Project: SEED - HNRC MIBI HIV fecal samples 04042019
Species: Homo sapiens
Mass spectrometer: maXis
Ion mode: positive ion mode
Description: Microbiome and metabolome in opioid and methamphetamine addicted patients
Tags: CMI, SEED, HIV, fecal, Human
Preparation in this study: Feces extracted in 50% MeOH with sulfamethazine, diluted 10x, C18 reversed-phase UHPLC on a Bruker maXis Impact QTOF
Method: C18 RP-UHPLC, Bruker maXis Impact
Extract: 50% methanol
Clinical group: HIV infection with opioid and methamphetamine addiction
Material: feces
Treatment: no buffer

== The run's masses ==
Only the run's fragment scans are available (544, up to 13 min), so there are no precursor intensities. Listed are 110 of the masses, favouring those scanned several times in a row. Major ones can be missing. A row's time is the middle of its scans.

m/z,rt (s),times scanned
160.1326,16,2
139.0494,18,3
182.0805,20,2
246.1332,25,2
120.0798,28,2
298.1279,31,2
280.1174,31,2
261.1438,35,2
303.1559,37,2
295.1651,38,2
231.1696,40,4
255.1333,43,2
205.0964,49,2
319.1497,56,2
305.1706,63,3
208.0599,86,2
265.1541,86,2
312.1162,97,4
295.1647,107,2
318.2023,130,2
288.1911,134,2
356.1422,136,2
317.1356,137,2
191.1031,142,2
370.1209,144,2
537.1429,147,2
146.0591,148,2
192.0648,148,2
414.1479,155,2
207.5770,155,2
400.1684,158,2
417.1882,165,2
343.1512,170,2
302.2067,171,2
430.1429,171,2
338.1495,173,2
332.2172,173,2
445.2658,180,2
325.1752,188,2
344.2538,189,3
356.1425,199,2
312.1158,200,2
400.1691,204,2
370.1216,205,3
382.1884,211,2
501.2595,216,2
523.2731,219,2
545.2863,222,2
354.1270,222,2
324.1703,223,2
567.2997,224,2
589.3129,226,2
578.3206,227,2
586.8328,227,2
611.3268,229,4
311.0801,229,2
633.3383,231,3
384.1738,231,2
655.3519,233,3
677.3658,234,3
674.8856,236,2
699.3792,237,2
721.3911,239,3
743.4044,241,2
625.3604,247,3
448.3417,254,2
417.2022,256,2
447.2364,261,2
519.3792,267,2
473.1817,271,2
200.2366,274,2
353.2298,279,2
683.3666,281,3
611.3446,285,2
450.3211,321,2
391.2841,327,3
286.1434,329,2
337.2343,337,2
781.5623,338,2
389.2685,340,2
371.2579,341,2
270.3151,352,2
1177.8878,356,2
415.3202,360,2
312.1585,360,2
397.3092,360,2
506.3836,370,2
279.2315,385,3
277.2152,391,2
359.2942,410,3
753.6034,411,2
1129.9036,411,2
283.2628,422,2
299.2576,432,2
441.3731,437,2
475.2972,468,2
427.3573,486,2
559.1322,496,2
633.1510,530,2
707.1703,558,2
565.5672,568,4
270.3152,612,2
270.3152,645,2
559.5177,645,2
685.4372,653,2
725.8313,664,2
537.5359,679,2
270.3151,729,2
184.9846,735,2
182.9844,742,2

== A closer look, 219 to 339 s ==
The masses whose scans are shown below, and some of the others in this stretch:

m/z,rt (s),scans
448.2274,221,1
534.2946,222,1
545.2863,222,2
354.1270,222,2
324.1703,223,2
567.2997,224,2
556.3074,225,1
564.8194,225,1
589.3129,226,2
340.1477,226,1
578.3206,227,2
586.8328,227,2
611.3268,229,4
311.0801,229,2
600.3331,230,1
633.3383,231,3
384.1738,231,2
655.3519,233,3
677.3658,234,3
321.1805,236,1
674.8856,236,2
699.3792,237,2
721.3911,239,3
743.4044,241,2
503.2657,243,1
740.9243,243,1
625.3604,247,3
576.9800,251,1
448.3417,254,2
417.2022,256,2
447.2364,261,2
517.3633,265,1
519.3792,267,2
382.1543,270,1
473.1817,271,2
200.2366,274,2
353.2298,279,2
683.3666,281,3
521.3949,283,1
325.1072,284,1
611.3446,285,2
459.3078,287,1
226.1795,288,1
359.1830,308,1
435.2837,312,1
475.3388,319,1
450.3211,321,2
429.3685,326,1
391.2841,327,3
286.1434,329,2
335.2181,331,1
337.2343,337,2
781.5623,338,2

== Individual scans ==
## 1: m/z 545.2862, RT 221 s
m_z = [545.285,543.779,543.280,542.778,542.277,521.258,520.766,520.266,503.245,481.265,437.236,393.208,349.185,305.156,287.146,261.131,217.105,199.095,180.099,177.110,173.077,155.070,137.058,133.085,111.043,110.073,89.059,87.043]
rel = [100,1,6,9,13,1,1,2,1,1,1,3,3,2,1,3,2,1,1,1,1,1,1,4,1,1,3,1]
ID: By mass alone: 155.070 C8H11O3+, 89.059 C4H9O2+. Commonly read as 89.059 (polyethylene glycol unit), though other structures fit.

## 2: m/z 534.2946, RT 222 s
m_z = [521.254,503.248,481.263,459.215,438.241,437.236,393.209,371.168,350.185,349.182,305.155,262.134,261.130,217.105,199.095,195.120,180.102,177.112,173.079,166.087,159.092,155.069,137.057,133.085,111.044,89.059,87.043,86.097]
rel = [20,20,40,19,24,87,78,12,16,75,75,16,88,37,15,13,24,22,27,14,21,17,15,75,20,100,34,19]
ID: Mass differences fit CH5N to 503.248. By mass alone: 155.069 C8H11O3+, 133.085 C6H13O3+, 89.059 C4H9O2+, 87.043 C4H7O2+. Commonly read as 133.085 (polyethylene glycol unit), 89.059 (polyethylene glycol unit), though other structures fit.

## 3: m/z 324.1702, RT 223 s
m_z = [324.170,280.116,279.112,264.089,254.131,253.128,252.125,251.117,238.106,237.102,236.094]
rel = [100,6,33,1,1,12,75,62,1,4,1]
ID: Tentatively COc1ccc(-c2nc3ccc(C)cn3c2CC(=O)N(C)C)cc1 or a related isomer (C19H21N3O2, [M+H]+). Class: Azoles.
Possible structures for C19H21N3O2 [M+H]+ (probability):
- COc1ccc(-c2nc3ccc(C)cn3c2CC(=O)N(C)C)cc1, p=0.13
- Cc1ccc(-c2[nH]c3cc(=O)c(C)cn3c2CC(=O)N(C)C)cc1, p=0.06
- Cc1ccc(-c2nc3c(O)cc(C)cn3c2CC(=O)N(C)C)cc1, p=0.05
- something else, p=0.76
Annotated peaks:
- 324.170 = C19H22N3O2+ (precursor)
- 279.112 = C17H15N2O2+ loss of C2H7N
- 252.125 = C16H16N2O+•
- 251.117 = C16H15N2O+ loss of C3H7NO
- 237.102 = C15H13N2O+ loss of C4H9NO

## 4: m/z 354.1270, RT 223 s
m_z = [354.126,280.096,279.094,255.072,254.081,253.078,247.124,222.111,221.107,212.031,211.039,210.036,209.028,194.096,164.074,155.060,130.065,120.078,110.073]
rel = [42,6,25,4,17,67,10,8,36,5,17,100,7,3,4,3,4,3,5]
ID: Likely formula C19H19N3O2S ([M+H]+, ion C19H20N3O2S+). Class: Benzothiazepines.
Possible structures for C19H19N3O2S [M+H]+ (probability):
- O=C(O)CN1CCN(C2=Nc3ccccc3Sc3ccccc32)CC1 (in silico), p=0.21
- something else, p=0.79
Annotated peaks:
- 354.126 = C19H20N3O2S+ (precursor)
- 279.094 = C17H15N2S+ loss of C2H5NO2
- 253.078 = C15H13N2S+ loss of C4H7NO2
- 221.107 = C15H13N2+ loss of C4H7NO2S
- 210.036 = C13H8NS+ loss of C6H12N2O2

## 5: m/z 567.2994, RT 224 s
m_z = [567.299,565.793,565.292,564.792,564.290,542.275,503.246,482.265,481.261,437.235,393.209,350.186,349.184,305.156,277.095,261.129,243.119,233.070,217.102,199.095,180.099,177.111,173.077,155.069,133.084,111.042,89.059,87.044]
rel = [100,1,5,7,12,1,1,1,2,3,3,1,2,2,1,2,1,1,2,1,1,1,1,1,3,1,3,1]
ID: By mass alone: 89.059 C4H9O2+, 87.044 C4H7O2+. Commonly read as 89.059 (polyethylene glycol unit), though other structures fit.

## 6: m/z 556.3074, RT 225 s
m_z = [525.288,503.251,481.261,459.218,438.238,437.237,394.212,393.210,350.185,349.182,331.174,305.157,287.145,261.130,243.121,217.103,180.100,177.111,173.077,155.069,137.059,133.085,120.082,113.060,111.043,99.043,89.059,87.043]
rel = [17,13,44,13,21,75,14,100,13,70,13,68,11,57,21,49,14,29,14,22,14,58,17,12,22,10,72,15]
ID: By mass alone: 155.069 C8H11O3+, 133.085 C6H13O3+, 89.059 C4H9O2+, 87.043 C4H7O2+. Commonly read as 133.085 (polyethylene glycol unit), 89.059 (polyethylene glycol unit), though other structures fit.

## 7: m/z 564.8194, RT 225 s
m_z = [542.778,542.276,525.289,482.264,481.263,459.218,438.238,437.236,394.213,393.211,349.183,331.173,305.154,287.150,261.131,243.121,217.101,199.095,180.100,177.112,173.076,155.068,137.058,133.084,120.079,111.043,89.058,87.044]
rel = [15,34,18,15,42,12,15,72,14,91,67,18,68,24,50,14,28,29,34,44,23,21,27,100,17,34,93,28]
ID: By mass alone: 120.079 C8H10N+, 111.043 C6H7O2+, 87.044 C4H7O2+. Commonly read as 120.079 (phenylalanine immonium), though other structures fit.

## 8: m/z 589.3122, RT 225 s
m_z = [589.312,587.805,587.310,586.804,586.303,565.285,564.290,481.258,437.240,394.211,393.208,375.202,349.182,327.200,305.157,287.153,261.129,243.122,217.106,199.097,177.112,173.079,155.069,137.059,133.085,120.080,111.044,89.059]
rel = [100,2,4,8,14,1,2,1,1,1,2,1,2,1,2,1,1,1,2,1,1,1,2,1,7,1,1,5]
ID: By mass alone: 155.069 C8H11O3+, 133.085 C6H13O3+, 89.059 C4H9O2+. Commonly read as 133.085 (polyethylene glycol unit), 89.059 (polyethylene glycol unit), though other structures fit.

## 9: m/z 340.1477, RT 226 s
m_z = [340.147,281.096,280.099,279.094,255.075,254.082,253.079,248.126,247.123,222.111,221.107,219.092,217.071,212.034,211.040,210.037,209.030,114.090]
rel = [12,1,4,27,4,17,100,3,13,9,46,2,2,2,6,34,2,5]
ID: [M+H]+ of C19H21N3OS; best candidate, uncertain: Quetiapine Hydroxy Impurity, OCCN1CCN(C2=Nc3ccccc3Sc3ccccc32)CC1. Class: Benzothiazepines.
Possible structures for C19H21N3OS [M+H]+ (probability):
- Quetiapine Hydroxy Impurity, OCCN1CCN(C2=Nc3ccccc3Sc3ccccc32)CC1, p=0.69
- [CH2-][S+]1C2=C(C=C=C2)C(N2CCN(CCO)CC2)=Nc2ccccc21 (in silico), p=0.03
- something else, p=0.28
Annotated peaks:
- 340.147 = C19H22N3OS+ (precursor)
- 279.094 = C17H15N2S+ loss of C2H7NO
- 253.079 = C15H13N2S+ loss of C4H9NO
- 221.107 = C15H13N2+ loss of C4H9NOS
- 114.090 = C6H12NO+

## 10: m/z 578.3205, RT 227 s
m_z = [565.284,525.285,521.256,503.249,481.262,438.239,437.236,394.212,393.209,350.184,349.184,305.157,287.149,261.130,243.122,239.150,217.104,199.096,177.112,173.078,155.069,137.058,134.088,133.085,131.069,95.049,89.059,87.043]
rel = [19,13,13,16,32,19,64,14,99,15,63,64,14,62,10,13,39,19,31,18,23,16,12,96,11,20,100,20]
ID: By mass alone: 155.069 C8H11O3+, 133.085 C6H13O3+, 131.069 C6H11O3+, 95.049 C6H7O+, 89.059 C4H9O2+, 87.043 C4H7O2+. Commonly read as 133.085 (polyethylene glycol unit), 89.059 (polyethylene glycol unit), though other structures fit.

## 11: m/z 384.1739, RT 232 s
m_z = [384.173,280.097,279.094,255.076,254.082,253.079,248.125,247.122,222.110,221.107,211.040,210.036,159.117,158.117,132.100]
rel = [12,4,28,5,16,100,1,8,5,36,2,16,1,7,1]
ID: Neutral formula C21H25N3O2S ([M+H]+); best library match Quetiapine, SMILES C1CN(C2=Nc3ccccc3Sc3ccccc32)CCN1CCOCCO. Regioisomers cannot be ruled out by MS2. (Organoheterocyclic compounds > Benzothiazepines).
Annotated peaks:
- 384.173 = C21H26N3O2S+ (precursor)
- 279.094 = C17H15N2S+ loss of C4H11NO2
- 253.079 = C15H13N2S+ loss of C6H13NO2
- 247.122 = C17H15N2+ loss of C4H11NO2S
- 221.107 = C15H13N2+ loss of C6H13NO2S
- 210.036 = C13H8NS+ from *C1=Nc2ccccc2Sc2ccccc21
- 158.117 = C8H16NO2+

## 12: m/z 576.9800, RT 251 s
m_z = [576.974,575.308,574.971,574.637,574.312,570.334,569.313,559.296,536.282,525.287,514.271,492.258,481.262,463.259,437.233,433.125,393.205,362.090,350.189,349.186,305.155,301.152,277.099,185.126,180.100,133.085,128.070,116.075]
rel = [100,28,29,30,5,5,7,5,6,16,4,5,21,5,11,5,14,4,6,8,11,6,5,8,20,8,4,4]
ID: By mass alone: 133.085 C6H13O3+, 128.070 C6H10NO2+. Commonly read as 133.085 (polyethylene glycol unit), though other structures fit.

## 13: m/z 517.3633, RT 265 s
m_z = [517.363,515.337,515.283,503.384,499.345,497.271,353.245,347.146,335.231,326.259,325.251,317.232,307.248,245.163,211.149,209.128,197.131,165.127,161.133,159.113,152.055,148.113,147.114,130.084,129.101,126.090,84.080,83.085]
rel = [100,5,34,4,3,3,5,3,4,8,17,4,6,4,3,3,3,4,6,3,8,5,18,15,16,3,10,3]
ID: By mass alone: 165.127 C11H17O+, 129.101 C6H13N2O+, 84.080 C5H10N+, 83.085 C6H11+. Commonly read as 84.080 (lysine or pipecolate immonium), though other structures fit.

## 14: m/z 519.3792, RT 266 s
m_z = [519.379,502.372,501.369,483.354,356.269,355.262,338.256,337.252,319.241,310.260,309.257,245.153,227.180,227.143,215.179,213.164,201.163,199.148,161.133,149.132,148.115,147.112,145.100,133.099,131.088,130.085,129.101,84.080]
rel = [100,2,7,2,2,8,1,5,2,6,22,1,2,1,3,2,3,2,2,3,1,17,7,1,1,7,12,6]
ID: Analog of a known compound (CC(CCC(=O)OCC(C)(C)N)C1CCC2C3CCC4CC(O)CCC4(C)C3CC(=O)C12C); mass difference +57.0215, +C2H3NO. That gives C30H50N2O5 ([M+H]+). The link is tentative.
Annotated peaks:
- 519.379 = C30H51N2O5+ (precursor)
- 483.354 = C30H47N2O3+ loss of 2 H2O
- 355.262 = C24H35O2+ loss of C6H16N2O3
- 309.257 = C23H33+
- 245.153 = C16H21O2+
- 215.179 = C16H23+
- 201.163 = C15H21+
- 149.132 = C11H17+
- 147.112 = C6H15N2O2+
- 145.100 = C11H13+
- 129.101 = C6H13N2O+

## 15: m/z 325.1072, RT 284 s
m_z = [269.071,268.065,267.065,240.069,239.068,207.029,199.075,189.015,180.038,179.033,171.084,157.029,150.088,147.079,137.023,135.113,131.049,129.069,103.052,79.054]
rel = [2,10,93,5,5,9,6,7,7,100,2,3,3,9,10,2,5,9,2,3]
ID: By mass alone: 129.069 C10H9+.

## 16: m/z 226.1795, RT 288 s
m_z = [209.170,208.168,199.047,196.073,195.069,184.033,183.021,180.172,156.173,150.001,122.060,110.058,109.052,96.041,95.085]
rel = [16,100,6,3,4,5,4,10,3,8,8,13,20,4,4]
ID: Ion formula probably C13H24NO2+. The call may need more than this one scan.
Annotated peaks:
- 208.168 = C13H22NO+ loss of H2O
- 122.060 = C7H8NO+
- 109.052 = C6H7NO+•
- 95.085 = C7H11+ loss of C6H13NO2

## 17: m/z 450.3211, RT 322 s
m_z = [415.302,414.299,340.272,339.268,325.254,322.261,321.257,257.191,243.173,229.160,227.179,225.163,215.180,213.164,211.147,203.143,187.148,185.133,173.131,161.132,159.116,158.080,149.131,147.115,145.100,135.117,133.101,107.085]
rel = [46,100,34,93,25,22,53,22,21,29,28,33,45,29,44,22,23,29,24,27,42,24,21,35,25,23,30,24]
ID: Level 2: glycodeoxycholic acid | C26H43NO5 | [M+H]+ | CC(CCC(=O)NCC(=O)O)C1CCC2C3CCC4CC(O)CCC4(C)C3CC(O)C12C. Compound class: Lipids and lipid-like molecules > Steroids and steroid derivatives.
Annotated peaks:
- 414.299 = C26H40NO3+ loss of 2 H2O
- 339.268 = C24H35O+
- 321.257 = C24H33+
- 243.173 = C17H23O+
- 225.163 = C17H21+
- 211.147 = C16H19+
- 173.131 = C13H17+
- 161.132 = C12H17+
- 159.116 = C12H15+
- 158.080 = C7H12NO3+ from *C(C)CCC(=O)NCC(=O)O
- 149.131 = C11H17+
- 145.100 = C11H13+
- 135.117 = C10H15+
- 133.101 = C10H13+
- 107.085 = C8H11+

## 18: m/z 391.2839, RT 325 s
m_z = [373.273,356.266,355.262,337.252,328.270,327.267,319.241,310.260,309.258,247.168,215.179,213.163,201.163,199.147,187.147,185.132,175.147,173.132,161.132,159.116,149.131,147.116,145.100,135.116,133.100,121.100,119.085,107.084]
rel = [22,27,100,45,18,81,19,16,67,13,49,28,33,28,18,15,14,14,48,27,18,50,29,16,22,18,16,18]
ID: [M+H]+ of 12-Ketolithocholic acid (C24H38O4); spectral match. CC(CCC(=O)O)C1CCC2C3CCC4CC(O)CCC4(C)C3CC(=O)C12C. (Steroids and steroid derivatives).
Annotated peaks:
- 355.262 = C24H35O2+ loss of 2 H2O
- 327.267 = C23H35O+ loss of CH2O2 + H2O
- 319.241 = C24H31+
- 247.168 = C16H23O2+ loss of C8H16O2
- 215.179 = C16H23+ loss of C8H16O4
- 213.163 = C16H21+ loss of C8H18O4
- 201.163 = C15H21+ loss of C9H18O4
- 199.147 = C15H19+ loss of C9H20O4
- 187.147 = C14H19+
- 185.132 = C14H17+
- 175.147 = C13H19+
- 173.132 = C13H17+
- 161.132 = C12H17+
- 159.116 = C12H15+
- 149.131 = C11H17+
- 147.116 = C11H15+
- 145.100 = C11H13+
- 135.116 = C10H15+
- 133.100 = C10H13+
- 121.100 = C9H13+
- 119.085 = C9H11+
- 107.084 = C8H11+

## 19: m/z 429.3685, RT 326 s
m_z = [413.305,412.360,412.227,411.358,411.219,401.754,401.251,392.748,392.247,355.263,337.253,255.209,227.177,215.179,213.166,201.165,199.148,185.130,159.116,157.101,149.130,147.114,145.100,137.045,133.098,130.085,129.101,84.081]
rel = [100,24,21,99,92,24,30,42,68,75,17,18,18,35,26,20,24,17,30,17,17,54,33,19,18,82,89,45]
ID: By mass alone: 159.116 C12H15+, 157.101 C12H13+, 145.100 C11H13+, 137.045 C5H5N4O+, 130.085 C6H12NO2+, 84.081 C5H10N+. Commonly read as 84.081 (lysine or pipecolate immonium), though other structures fit.

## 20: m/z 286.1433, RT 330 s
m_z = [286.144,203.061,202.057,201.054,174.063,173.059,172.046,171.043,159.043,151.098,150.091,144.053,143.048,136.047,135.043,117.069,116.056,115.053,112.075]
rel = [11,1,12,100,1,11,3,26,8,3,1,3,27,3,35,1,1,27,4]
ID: [M+H]+, C17H19NO3, O=C(C=CC=Cc1ccc2c(c1)OCO2)N1CCCCC1, Piperine [level 2] No standard was run, so an isomer is possible. Belongs to Alkaloids and derivatives.
Annotated peaks:
- 286.144 = C17H20NO3+ (precursor)
- 201.054 = C12H9O3+ from *C(=O)C=CC=Cc1ccc2c(c1)OCO2
- 173.059 = C11H9O2+ from *C=CC=Cc1ccc2c(c1)OCO2
- 171.043 = C11H7O2+ loss of C6H13NO
- 159.043 = C10H7O2+ loss of C7H13NO
- 150.091 = C9H12NO+ loss of C8H8O2
- 143.048 = C10H7O+ loss of C7H13NO2
- 135.043 = C8H7O2+ loss of C9H13NO
- 117.069 = C9H9+ loss of C8H11NO3
- 115.053 = C9H7+ loss of C8H13NO3
- 112.075 = C6H10NO+ from *C(=O)N1CCCCC1

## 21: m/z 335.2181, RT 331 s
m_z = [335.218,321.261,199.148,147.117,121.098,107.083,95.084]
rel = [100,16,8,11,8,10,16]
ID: Ion formula probably C18H32NaO4+.

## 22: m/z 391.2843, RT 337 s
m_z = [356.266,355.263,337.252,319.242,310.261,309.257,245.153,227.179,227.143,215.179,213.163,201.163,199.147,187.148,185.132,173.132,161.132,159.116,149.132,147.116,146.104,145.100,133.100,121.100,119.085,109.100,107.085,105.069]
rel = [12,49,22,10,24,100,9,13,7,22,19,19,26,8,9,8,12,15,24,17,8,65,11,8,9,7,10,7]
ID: 12-Ketolithocholic acid, C24H38O4, [M+H]+, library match (level 2). SMILES CC(CCC(=O)O)C1CCC2C3CCC4CC(O)CCC4(C)C3CC(=O)C12C. Compound class: Lipids and lipid-like molecules > Steroids and steroid derivatives.
Annotated peaks:
- 245.153 = C16H21O2+ loss of C8H18O2
- 227.179 = C17H23+ loss of C7H16O4
- 215.179 = C16H23+ loss of C8H16O4
- 213.163 = C16H21+ loss of C8H18O4
- 201.163 = C15H21+ loss of C9H18O4
- 199.147 = C15H19+ loss of C9H20O4
- 187.148 = C14H19+
- 185.132 = C14H17+
- 173.132 = C13H17+
- 161.132 = C12H17+
- 159.116 = C12H15+
- 149.132 = C11H17+
- 147.116 = C11H15+
- 145.100 = C11H13+
- 133.100 = C10H13+
- 121.100 = C9H13+
- 119.085 = C9H11+
- 109.100 = C8H13+
- 107.085 = C8H11+
- 105.069 = C8H9+

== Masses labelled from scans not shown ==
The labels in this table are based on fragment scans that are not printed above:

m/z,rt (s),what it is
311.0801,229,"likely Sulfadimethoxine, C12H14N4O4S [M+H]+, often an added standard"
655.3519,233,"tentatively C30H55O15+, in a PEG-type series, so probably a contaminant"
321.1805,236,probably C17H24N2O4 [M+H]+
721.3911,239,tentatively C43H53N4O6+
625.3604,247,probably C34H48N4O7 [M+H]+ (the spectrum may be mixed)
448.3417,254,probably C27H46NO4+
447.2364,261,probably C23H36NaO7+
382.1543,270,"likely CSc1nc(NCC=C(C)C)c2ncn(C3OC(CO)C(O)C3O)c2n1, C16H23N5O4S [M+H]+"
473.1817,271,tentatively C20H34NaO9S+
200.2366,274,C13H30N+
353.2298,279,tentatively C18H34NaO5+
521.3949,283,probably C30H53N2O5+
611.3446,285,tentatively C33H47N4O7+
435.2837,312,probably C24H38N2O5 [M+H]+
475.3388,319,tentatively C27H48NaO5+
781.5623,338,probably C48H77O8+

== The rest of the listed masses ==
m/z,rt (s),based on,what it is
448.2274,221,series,"likely an ethoxylated polymer, one of a series with steps of C2H4O"
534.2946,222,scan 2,unknown
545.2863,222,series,"likely an ethoxylated polymer, one of a series with steps of C2H4O"
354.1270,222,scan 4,probably C19H19N3O2S [M+H]+
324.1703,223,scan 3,"tentatively COc1ccc(-c2nc3ccc(C)cn3c2CC(=O)N(C)C)cc1 or an isomer, C19H21N3O2 [M+H]+"
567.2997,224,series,"likely an ethoxylated polymer, one of a series with steps of C2H4O"
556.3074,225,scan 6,unknown
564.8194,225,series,"likely an ethoxylated polymer, one of a series with steps of C2H4O"
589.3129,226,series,"likely an ethoxylated polymer, one of a series with steps of C2H4O"
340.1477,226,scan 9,"tentatively Quetiapine Hydroxy Impurity, C19H21N3OS [M+H]+"
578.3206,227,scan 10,unknown
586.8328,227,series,"likely an ethoxylated polymer, one of a series with steps of C2H4O"
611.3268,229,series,"likely an ethoxylated polymer, one of a series with steps of C2H4O"
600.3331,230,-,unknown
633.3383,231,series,"likely an ethoxylated polymer, one of a series with steps of C2H4O"
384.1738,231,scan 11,"putatively Quetiapine, C21H25N3O2S [M+H]+"
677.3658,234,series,"likely an ethoxylated polymer, one of a series with steps of C2H4O"
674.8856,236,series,"likely an ethoxylated polymer, one of a series with steps of C2H4O"
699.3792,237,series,"likely an ethoxylated polymer, one of a series with steps of C2H4O"
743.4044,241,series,"likely an ethoxylated polymer, one of a series with steps of C2H4O"
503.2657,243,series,"likely an ethoxylated polymer, one of a series with steps of C2H4O"
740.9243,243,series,"likely an ethoxylated polymer, one of a series with steps of C2H4O"
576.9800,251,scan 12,unknown
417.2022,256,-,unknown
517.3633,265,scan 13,unknown
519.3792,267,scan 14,probably C30H50N2O5 [M+H]+
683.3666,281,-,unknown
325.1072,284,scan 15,unknown
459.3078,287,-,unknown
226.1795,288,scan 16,tentatively C13H24NO2+
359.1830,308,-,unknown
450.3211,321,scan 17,"putatively glycodeoxycholic acid, C26H43NO5 [M+H]+"
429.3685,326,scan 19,unknown
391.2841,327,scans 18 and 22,"putatively 12-Ketolithocholic acid, C24H38O4 [M+H]+"
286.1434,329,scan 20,"putatively Piperine, C17H19NO3 [M+H]+"
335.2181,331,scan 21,tentatively C18H32NaO4+
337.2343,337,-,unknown